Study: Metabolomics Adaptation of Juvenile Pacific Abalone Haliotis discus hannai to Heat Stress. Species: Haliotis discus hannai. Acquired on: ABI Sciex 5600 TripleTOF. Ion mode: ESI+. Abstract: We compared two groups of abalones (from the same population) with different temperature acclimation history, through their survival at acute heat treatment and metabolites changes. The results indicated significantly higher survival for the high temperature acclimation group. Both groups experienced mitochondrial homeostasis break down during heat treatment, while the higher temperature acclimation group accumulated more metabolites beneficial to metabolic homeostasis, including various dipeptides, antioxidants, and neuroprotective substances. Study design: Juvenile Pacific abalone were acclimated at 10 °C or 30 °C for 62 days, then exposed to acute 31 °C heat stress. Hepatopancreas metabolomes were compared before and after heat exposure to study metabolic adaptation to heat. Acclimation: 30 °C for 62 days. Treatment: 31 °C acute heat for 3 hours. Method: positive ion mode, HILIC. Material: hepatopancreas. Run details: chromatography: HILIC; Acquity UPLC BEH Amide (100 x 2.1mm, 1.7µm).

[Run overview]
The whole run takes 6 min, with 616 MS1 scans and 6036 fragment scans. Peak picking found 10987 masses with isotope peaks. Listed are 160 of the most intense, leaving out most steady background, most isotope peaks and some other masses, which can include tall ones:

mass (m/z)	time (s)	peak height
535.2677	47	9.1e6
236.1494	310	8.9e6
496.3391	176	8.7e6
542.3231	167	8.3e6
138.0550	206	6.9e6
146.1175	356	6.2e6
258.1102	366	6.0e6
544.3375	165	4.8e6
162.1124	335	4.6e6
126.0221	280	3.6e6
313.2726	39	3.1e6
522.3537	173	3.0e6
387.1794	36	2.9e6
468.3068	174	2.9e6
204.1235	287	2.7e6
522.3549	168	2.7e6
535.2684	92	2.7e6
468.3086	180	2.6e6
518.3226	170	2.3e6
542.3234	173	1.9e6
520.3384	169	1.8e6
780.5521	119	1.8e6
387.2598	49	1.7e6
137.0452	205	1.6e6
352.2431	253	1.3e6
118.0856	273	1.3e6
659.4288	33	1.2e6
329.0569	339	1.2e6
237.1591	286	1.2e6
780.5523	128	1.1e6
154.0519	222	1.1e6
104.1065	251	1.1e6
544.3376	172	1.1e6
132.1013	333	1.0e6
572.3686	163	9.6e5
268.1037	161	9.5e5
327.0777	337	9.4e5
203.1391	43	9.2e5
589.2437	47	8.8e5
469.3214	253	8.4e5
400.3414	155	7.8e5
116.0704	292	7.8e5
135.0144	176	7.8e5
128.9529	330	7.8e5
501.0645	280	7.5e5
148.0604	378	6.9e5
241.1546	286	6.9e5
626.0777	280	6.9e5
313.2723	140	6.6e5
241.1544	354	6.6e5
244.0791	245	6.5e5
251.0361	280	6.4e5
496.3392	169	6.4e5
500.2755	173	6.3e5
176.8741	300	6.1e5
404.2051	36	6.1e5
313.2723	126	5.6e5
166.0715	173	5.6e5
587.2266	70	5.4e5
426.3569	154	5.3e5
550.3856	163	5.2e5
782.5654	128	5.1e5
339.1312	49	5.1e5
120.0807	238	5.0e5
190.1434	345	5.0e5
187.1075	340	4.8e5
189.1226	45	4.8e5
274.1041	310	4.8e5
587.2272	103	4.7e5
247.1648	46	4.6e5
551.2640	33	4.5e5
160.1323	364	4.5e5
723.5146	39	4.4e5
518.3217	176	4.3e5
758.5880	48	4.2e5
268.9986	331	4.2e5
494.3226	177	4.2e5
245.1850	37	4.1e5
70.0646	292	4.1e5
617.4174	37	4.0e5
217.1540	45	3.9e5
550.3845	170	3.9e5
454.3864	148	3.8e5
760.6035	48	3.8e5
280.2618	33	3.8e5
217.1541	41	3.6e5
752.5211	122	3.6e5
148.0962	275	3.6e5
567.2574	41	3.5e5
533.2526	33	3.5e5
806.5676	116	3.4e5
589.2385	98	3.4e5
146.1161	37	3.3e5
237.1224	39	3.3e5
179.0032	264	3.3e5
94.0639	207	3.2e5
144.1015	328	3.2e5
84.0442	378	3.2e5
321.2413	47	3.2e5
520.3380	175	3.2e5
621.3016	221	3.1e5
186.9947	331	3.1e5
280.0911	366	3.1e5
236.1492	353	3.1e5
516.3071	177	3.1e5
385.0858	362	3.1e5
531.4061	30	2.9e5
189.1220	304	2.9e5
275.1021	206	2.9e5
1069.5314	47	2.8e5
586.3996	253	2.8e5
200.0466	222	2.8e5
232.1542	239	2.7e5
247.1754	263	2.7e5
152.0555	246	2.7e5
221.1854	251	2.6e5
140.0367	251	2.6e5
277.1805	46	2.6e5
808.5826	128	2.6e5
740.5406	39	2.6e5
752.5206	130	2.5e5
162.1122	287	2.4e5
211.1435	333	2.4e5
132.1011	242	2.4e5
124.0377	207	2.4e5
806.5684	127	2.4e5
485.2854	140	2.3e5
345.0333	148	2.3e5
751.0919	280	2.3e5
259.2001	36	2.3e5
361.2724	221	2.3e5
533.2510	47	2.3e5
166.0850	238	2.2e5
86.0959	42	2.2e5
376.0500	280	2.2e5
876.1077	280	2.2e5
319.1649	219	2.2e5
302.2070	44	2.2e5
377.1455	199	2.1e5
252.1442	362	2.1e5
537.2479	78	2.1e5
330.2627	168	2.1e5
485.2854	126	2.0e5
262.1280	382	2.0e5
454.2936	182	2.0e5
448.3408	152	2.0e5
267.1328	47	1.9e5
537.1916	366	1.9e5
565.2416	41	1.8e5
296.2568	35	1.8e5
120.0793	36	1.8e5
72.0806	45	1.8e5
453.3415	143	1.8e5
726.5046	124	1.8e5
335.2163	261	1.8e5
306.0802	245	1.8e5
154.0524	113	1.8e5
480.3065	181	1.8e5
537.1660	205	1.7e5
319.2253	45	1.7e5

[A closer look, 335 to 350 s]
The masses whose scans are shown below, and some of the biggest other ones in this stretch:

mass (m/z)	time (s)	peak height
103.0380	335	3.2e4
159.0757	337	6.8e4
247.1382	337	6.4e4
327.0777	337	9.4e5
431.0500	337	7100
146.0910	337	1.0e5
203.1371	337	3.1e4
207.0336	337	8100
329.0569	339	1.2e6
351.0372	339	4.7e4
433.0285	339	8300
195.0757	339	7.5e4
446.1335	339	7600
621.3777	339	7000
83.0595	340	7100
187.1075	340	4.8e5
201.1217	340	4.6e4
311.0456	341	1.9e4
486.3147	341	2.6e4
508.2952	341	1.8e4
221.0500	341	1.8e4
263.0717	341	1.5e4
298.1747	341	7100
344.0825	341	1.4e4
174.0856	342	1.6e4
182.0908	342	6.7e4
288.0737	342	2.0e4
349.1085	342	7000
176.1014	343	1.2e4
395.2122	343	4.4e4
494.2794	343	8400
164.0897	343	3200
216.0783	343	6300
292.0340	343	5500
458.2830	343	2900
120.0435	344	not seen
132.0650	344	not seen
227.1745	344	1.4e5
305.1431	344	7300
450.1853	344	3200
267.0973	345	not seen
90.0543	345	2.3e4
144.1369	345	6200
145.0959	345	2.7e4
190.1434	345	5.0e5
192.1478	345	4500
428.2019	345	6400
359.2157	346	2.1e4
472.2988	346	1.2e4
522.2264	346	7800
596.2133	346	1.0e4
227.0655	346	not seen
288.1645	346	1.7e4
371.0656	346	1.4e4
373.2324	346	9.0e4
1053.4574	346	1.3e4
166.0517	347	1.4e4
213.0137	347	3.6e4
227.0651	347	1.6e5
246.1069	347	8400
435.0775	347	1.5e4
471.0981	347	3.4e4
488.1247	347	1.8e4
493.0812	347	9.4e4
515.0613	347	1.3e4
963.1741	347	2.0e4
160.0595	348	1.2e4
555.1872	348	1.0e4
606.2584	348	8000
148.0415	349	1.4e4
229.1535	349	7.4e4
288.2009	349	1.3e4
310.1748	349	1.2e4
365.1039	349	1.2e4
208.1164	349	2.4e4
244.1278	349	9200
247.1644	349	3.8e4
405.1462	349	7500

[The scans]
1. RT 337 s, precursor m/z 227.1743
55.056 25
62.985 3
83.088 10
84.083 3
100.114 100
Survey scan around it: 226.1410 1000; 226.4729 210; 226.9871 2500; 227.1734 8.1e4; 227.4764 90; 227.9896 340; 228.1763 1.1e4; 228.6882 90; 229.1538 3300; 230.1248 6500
Tentative composition C12H23N2O2+. The call may need more than this one scan. Confidence 0.52.
Peak formulas, by exact mass: 100.114 = C6H14N+

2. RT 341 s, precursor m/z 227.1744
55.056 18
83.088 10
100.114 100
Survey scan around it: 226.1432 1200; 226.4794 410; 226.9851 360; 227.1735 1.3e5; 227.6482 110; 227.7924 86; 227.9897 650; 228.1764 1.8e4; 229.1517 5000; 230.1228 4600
Ion formula C12H23N2O2+; adduct and structure open. This scan alone may not settle the call. Some main peaks are unassigned, so the spectrum may be mixed.

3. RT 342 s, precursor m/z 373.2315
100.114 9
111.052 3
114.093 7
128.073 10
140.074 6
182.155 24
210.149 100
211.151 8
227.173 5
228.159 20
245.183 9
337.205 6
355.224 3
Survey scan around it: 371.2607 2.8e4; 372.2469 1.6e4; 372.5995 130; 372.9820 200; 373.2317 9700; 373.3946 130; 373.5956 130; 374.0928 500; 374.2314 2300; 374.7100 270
Ion C18H33N2O6+, likely [M+H]+ of C18H32N2O6; structure open. Confidence 0.93. Likely class: Carboxylic acids and derivatives. This scan alone may not settle the call.
Candidates for C18H32N2O6 [M+H]+, with the chance of each: O=C(O)CCCCCNC(=O)CCCCC(=O)NCCCCCC(=O)O, p=16%; O=C(O)CCCCCNC(=O)CCCCCNC(=O)CCCCC(=O)O (in silico), p=14%; not listed, p=70%
Peak formulas, by exact mass: 114.093 = C6H12NO+; 182.155 = C11H20NO+; 210.149 = C12H20NO2+

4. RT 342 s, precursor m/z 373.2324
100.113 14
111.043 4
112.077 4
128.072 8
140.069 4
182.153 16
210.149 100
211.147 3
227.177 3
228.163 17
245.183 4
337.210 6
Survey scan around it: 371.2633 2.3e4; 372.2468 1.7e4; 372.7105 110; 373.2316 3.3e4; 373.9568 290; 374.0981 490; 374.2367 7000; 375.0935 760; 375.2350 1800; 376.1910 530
[M+H]+ of C18H32N2O6, probably O=C(O)CCCCC(=O)NCCCCCCNC(=O)CCCCC(=O)O. Confidence 0.77.
Candidates for C18H32N2O6 [M+H]+, with the chance of each: O=C(O)CCCCC(=O)NCCCCCCNC(=O)CCCCC(=O)O, p=77%; not listed, p=23%
Peak formulas, by exact mass: 100.113 = C6H14N+; 112.077 = C6H10NO+; 128.072 = C6H10NO2+; 210.149 = C12H20NO2+; 228.163 = C12H22NO3+

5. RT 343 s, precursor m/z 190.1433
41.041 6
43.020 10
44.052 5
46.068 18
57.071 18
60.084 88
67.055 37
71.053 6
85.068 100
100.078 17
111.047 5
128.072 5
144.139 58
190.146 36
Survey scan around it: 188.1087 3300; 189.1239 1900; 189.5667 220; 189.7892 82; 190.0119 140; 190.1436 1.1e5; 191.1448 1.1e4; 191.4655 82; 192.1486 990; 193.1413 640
Ion C9H20NO3+, likely [M+H]+ of C9H19NO3; structure open. Some main peaks are unassigned, so the spectrum may be mixed.

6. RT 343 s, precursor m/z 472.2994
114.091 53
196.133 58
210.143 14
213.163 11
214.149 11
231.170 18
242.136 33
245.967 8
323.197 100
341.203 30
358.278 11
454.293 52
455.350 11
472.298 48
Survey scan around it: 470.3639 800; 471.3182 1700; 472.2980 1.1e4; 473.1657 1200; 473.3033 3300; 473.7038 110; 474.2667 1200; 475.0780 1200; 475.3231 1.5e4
Precursor loses H2O to 454.293. Tentative formulas, best first: C23H42N3O7+ 0.58. The first would be C23H41N3O7 as [M+H]+. Assuming C23H42N3O7+: fragments: 454.293 C23H40N3O6+, 242.136 C7H20N3O6+, 231.170 C11H23N2O3+, 213.163 C11H21N2O2+, 196.133 C11H18NO2+, 114.091 C6H12NO+. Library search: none.

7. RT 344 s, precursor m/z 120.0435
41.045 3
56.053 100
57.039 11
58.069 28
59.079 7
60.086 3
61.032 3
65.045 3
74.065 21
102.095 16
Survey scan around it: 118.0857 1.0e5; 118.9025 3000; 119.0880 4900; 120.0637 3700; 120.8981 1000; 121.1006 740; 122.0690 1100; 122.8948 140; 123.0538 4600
Tentative composition C7H6NO+. Possibly formed in the source. Some main peaks are unassigned, so the spectrum may be mixed.

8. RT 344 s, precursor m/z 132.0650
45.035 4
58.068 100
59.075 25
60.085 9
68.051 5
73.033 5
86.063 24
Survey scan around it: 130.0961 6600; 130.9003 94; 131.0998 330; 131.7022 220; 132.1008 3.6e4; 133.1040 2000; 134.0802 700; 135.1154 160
Ion C5H10NO3+, likely [M+H]+ of C5H9NO3; structure open. Some main peaks are unassigned, so the spectrum may be mixed.

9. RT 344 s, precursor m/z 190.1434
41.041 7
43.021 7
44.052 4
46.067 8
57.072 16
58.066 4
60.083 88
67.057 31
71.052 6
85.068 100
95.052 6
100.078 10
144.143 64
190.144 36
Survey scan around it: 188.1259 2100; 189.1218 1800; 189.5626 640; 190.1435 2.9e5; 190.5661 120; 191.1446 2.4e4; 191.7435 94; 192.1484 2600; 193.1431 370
Ion C9H20NO3+, likely [M+H]+ of C9H19NO3; structure open. Some main peaks are unassigned, so the spectrum may be mixed.

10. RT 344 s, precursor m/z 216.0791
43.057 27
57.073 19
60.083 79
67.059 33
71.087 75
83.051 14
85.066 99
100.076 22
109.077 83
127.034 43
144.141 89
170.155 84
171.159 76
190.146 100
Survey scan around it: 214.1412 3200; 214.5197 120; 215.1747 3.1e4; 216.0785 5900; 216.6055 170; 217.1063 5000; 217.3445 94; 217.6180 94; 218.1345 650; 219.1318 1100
Tentative composition C8H14N3O2S+. The call may need more than this one scan. Some main peaks are unassigned, so the spectrum may be mixed.

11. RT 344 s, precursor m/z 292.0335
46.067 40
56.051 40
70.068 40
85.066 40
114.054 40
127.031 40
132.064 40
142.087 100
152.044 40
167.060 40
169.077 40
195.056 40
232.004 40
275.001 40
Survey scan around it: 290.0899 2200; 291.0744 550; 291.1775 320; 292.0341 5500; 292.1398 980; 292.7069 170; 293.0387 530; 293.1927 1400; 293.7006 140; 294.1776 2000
Low-mass fragments fit 56.051 C3H6N+. Formula: undetermined. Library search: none.

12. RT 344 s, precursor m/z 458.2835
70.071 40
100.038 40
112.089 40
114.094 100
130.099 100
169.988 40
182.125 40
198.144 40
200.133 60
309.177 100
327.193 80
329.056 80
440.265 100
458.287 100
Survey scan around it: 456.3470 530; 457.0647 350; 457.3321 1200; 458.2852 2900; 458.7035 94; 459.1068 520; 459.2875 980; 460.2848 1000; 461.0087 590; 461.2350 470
Formula: undetermined. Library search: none.

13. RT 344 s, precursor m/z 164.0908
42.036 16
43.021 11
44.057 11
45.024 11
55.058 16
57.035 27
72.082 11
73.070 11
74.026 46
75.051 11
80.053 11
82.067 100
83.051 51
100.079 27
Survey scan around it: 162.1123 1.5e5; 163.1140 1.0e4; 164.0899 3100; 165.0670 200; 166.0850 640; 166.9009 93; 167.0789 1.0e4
Ion formula C6H14NO4+; adduct and structure open. Some main peaks are unassigned, so the spectrum may be mixed.

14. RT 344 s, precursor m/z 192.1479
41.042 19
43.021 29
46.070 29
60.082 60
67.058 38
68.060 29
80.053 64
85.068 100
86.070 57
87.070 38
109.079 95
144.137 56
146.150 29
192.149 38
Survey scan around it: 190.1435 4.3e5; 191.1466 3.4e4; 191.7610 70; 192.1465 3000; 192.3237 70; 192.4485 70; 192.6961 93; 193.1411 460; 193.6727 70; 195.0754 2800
Low-mass fragments fit 60.082 C3H10N+. Formula: undetermined. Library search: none.

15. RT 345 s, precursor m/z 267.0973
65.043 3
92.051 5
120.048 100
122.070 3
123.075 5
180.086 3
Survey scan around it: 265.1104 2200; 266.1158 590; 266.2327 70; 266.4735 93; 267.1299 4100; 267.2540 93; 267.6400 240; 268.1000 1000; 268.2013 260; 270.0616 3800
Ion C12H15N2O5+, likely [M+H]+ of C12H14N2O5; structure open. Some main peaks are unassigned, so the spectrum may be mixed.

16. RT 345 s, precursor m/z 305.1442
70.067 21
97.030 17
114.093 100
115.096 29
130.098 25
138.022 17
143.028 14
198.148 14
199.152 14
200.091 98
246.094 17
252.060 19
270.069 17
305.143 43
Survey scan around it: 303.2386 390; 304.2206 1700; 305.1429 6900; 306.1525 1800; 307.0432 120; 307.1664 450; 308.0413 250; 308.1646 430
Low-mass fragments fit 70.067 C4H8N+. Commonly read as 70.067 (proline immonium), though other structures fit. Formula: undetermined. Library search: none.

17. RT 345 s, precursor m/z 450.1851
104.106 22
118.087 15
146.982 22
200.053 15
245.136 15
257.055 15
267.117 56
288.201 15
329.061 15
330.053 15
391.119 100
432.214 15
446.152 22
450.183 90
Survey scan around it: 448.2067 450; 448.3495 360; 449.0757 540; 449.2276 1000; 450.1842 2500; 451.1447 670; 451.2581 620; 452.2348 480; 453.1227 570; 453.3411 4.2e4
Precursor loses C3H9N to 391.119. Low-mass fragments fit 118.087 C5H12NO2+. Formula: undetermined. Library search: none.

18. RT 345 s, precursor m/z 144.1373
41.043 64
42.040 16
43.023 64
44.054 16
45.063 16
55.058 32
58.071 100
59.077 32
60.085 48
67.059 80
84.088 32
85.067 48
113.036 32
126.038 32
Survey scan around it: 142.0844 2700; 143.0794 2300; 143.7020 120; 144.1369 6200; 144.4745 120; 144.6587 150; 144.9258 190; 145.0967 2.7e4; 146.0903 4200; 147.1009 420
Tentative composition C8H18NO+. Some main peaks are unassigned, so the spectrum may be mixed.

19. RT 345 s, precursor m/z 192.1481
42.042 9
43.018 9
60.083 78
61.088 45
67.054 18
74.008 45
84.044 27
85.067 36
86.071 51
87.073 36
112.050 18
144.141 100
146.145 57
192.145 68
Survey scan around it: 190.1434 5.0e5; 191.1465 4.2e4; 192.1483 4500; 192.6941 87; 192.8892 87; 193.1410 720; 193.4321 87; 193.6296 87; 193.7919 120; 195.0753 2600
Precursor loses CH2O2 to 146.145. Low-mass fragments fit 144.141 C8H18NO+. Formula: undetermined. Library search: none.

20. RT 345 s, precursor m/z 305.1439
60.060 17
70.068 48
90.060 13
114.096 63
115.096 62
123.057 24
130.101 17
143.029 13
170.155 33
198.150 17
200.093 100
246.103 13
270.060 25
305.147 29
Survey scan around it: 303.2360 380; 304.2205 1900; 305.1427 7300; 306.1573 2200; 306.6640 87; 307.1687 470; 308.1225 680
Formula: undetermined. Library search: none.

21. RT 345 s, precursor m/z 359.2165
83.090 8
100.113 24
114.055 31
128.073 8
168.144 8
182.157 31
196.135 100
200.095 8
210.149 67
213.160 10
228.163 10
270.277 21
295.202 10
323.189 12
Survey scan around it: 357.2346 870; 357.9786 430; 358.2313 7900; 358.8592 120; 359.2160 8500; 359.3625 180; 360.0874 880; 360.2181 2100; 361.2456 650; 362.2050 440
Ion C17H31N2O6+, likely [M+H]+ of C17H30N2O6; structure open. Confidence 0.90. Likely class: Carboxylic acids and derivatives. This scan alone may not settle the call.
Candidates for C17H30N2O6 [M+H]+, with the chance of each: O=C(O)CCCCCNC(=O)CCCCC(=O)NCCCCC(=O)O (in silico), p=13%; not listed, p=87%
Peak formulas, by exact mass: 100.113 = C6H14N+; 114.055 = C5H8NO2+; 182.157 = C11H20NO+; 196.135 = C11H18NO2+; 200.095 = C9H14NO4+; 210.149 = C12H20NO2+; 213.160 = C11H21N2O2+; 228.163 = C12H22NO3+; 295.202 = C16H27N2O3+

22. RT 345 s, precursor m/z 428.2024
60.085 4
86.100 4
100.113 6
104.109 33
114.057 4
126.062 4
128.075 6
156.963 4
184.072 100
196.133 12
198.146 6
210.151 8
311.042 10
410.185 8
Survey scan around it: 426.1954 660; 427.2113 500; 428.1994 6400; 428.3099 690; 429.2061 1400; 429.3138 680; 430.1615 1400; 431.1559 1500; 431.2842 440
Low-mass fragments fit 104.109 C5H14NO+, 100.113 C6H14N+. Commonly read as 104.109 (choline), though other structures fit. Formula: undetermined. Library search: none.

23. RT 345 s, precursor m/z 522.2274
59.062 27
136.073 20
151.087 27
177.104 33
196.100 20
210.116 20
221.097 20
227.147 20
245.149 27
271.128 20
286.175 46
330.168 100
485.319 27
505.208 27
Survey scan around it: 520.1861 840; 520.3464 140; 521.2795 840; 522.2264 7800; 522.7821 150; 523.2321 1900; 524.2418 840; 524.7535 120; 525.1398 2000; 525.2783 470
Precursor loses NH3 to 505.208. Low-mass fragments fit 59.062 C2H7N2+. Formula: undetermined. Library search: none.

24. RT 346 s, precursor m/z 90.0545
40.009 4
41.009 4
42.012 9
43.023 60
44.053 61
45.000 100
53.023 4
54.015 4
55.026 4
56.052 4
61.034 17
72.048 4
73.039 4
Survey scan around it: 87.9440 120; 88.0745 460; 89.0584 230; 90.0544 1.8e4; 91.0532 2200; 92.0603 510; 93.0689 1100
Ion formula C3H8NO2+; adduct and structure open. Some main peaks are unassigned, so the spectrum may be mixed.

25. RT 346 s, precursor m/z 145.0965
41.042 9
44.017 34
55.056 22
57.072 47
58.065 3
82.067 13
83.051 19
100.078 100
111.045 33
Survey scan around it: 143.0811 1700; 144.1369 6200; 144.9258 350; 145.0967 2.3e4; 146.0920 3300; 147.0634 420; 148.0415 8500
[M+H]+ of C6H12N2O2; a weak lead is Adipamide, NC(=O)CCCCC(N)=O or something close to it. Some main peaks are unassigned, so the spectrum may be mixed.

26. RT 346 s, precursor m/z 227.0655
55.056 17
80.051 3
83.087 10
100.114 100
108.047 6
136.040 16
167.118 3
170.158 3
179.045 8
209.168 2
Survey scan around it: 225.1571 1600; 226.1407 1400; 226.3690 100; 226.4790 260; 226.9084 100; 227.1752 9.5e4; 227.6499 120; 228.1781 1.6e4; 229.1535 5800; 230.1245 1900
Formula: undetermined. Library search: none.

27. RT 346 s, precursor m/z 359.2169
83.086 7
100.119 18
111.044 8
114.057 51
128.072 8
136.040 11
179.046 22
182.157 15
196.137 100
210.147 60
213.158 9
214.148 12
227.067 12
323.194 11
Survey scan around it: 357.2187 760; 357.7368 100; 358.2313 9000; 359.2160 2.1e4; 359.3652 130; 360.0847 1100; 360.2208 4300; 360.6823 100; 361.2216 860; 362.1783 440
Ion formula C17H31N2O6+; adduct and structure open. This scan alone may not settle the call.

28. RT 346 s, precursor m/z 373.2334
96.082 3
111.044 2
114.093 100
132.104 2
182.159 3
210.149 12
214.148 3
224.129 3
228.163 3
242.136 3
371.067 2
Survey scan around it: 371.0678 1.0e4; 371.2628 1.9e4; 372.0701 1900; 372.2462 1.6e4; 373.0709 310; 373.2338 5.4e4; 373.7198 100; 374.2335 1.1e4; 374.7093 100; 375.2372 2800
Ion C18H33N2O6+, likely [M+H]+ of C18H32N2O6; structure open. Confidence 0.98. Likely class: Carboxylic acids and derivatives.
Candidates for C18H32N2O6 [M+H]+, with the chance of each: O=C(O)CCCCCNC(=O)CCCCC(=O)NCCCCCC(=O)O, p=18%; O=C(O)CCCCCNC(=O)CCCCCNC(=O)CCCCC(=O)O (in silico), p=15%; not listed, p=67%
Peak formulas, by exact mass: 114.093 = C6H12NO+; 210.149 = C12H20NO2+

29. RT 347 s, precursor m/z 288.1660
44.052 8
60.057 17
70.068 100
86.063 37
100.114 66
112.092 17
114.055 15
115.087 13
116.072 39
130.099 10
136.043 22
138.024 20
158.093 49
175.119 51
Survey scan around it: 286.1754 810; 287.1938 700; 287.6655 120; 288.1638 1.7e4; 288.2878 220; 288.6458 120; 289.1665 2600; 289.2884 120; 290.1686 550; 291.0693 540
Ion C11H22N5O4+, likely [M+H]+ of C11H21N5O4; structure open. Confidence 0.90. Likely class: Carboxylic acids and derivatives.
Peak formulas, by exact mass: 100.114 = C6H14N+; 114.055 = C5H8NO2+; 115.087 = C5H11N2O+; 116.072 = C5H10NO2+; 130.099 = C5H12N3O+; 158.093 = C6H12N3O2+; 175.119 = C6H15N4O2+

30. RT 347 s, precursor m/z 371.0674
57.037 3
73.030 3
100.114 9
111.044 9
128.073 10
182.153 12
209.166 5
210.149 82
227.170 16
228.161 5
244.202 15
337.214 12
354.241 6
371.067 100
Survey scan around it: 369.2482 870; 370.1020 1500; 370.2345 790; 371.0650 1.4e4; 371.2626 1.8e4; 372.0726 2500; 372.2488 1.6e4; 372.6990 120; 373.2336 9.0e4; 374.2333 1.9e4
Low-mass fragments fit 128.073 C6H10NO2+, 100.114 C6H14N+. Formula: undetermined. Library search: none. The spectrum may be mixed.

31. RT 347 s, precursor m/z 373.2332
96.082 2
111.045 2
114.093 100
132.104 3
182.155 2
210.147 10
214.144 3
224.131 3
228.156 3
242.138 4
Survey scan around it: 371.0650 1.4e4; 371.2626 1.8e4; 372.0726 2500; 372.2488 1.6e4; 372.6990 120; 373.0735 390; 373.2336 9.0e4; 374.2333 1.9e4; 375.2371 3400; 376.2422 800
Ion C18H33N2O6+, likely [M+H]+ of C18H32N2O6; structure open. Confidence 0.98. Likely class: Carboxylic acids and derivatives.
Candidates for C18H32N2O6 [M+H]+, with the chance of each: O=C(O)CCCCCNC(=O)CCCCC(=O)NCCCCCC(=O)O, p=18%; O=C(O)CCCCCNC(=O)CCCCCNC(=O)CCCCC(=O)O (in silico), p=15%; not listed, p=67%
Peak formulas, by exact mass: 114.093 = C6H12NO+

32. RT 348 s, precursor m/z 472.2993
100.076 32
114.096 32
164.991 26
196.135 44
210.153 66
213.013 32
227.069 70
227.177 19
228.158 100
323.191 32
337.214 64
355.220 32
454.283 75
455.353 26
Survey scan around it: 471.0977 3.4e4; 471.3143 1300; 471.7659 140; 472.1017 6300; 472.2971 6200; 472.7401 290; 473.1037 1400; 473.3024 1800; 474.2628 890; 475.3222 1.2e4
Formula: undetermined. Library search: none. The spectrum may be mixed.

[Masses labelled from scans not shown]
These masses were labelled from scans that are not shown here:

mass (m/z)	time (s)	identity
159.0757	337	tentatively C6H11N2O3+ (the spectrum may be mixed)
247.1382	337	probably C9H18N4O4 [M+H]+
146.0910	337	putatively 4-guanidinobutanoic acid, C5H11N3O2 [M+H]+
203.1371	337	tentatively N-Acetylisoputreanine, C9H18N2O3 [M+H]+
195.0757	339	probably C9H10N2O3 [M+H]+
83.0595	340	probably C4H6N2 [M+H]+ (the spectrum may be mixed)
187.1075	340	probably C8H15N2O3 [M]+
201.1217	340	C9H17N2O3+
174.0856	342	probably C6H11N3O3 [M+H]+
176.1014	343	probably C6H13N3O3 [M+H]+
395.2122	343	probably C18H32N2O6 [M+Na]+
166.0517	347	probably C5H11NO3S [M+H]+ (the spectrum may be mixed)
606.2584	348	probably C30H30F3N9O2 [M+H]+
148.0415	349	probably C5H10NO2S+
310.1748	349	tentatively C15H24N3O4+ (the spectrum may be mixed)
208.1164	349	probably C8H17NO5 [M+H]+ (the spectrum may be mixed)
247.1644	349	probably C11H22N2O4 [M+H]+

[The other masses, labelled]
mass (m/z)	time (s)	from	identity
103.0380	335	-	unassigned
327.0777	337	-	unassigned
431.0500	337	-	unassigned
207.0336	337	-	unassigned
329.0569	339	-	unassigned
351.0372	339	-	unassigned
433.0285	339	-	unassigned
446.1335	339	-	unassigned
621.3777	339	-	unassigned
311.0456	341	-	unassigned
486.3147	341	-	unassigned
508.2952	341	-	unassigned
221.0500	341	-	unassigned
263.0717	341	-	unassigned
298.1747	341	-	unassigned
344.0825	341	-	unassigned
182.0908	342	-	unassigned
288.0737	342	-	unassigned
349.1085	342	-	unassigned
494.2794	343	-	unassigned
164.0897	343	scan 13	probably C6H14NO4+ (the spectrum may be mixed)
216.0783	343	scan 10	tentatively C8H14N3O2S+ (the spectrum may be mixed)
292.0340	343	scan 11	unassigned
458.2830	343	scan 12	unassigned
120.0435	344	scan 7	tentatively C7H6NO+ (the spectrum may be mixed) (not in the survey scan, so doubtful)
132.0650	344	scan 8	probably C5H9NO3 [M+H]+ (the spectrum may be mixed) (not in the survey scan, so doubtful)
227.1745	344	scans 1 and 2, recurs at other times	tentatively C12H23N2O2+ (perhaps background, or a peak's tail)
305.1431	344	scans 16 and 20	unassigned
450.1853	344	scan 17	unassigned
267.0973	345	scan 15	probably C12H14N2O5 [M+H]+ (the spectrum may be mixed) (not in the survey scan, so doubtful)
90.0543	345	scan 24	probably C3H8NO2+ (the spectrum may be mixed)
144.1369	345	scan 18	tentatively C8H18NO+ (the spectrum may be mixed)
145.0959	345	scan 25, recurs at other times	tentatively Adipamide or an isomer, C6H12N2O2 [M+H]+ (the spectrum may be mixed) (perhaps background, or a peak's tail)
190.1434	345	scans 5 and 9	probably C9H19NO3 [M+H]+ (the spectrum may be mixed)
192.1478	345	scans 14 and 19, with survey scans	probably an isotope peak of 190.1434
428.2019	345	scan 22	unassigned
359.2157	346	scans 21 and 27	probably C17H30N2O6 [M+H]+
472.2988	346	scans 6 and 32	unassigned
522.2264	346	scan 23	unassigned
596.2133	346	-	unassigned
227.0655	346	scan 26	unassigned
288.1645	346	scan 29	probably C11H21N5O4 [M+H]+
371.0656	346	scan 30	unassigned
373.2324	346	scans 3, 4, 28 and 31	likely O=C(O)CCCCC(=O)NCCCCCCNC(=O)CCCCC(=O)O, C18H32N2O6 [M+H]+, usually a lab contaminant
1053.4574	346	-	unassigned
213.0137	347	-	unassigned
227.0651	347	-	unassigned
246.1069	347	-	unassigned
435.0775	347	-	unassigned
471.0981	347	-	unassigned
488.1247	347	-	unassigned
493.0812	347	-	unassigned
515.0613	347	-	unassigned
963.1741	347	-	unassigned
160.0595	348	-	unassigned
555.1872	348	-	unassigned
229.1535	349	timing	probably [M+H-H2O]+ of the molecule that gives 247.1644 (C11H22N2O4)
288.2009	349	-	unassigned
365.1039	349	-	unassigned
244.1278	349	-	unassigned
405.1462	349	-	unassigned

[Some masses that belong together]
- At 349 s, 2 masses probably come from one molecule, C11H22N2O4: 247.1644 [M+H]+ and 229.1535 [M+H-H2O]+.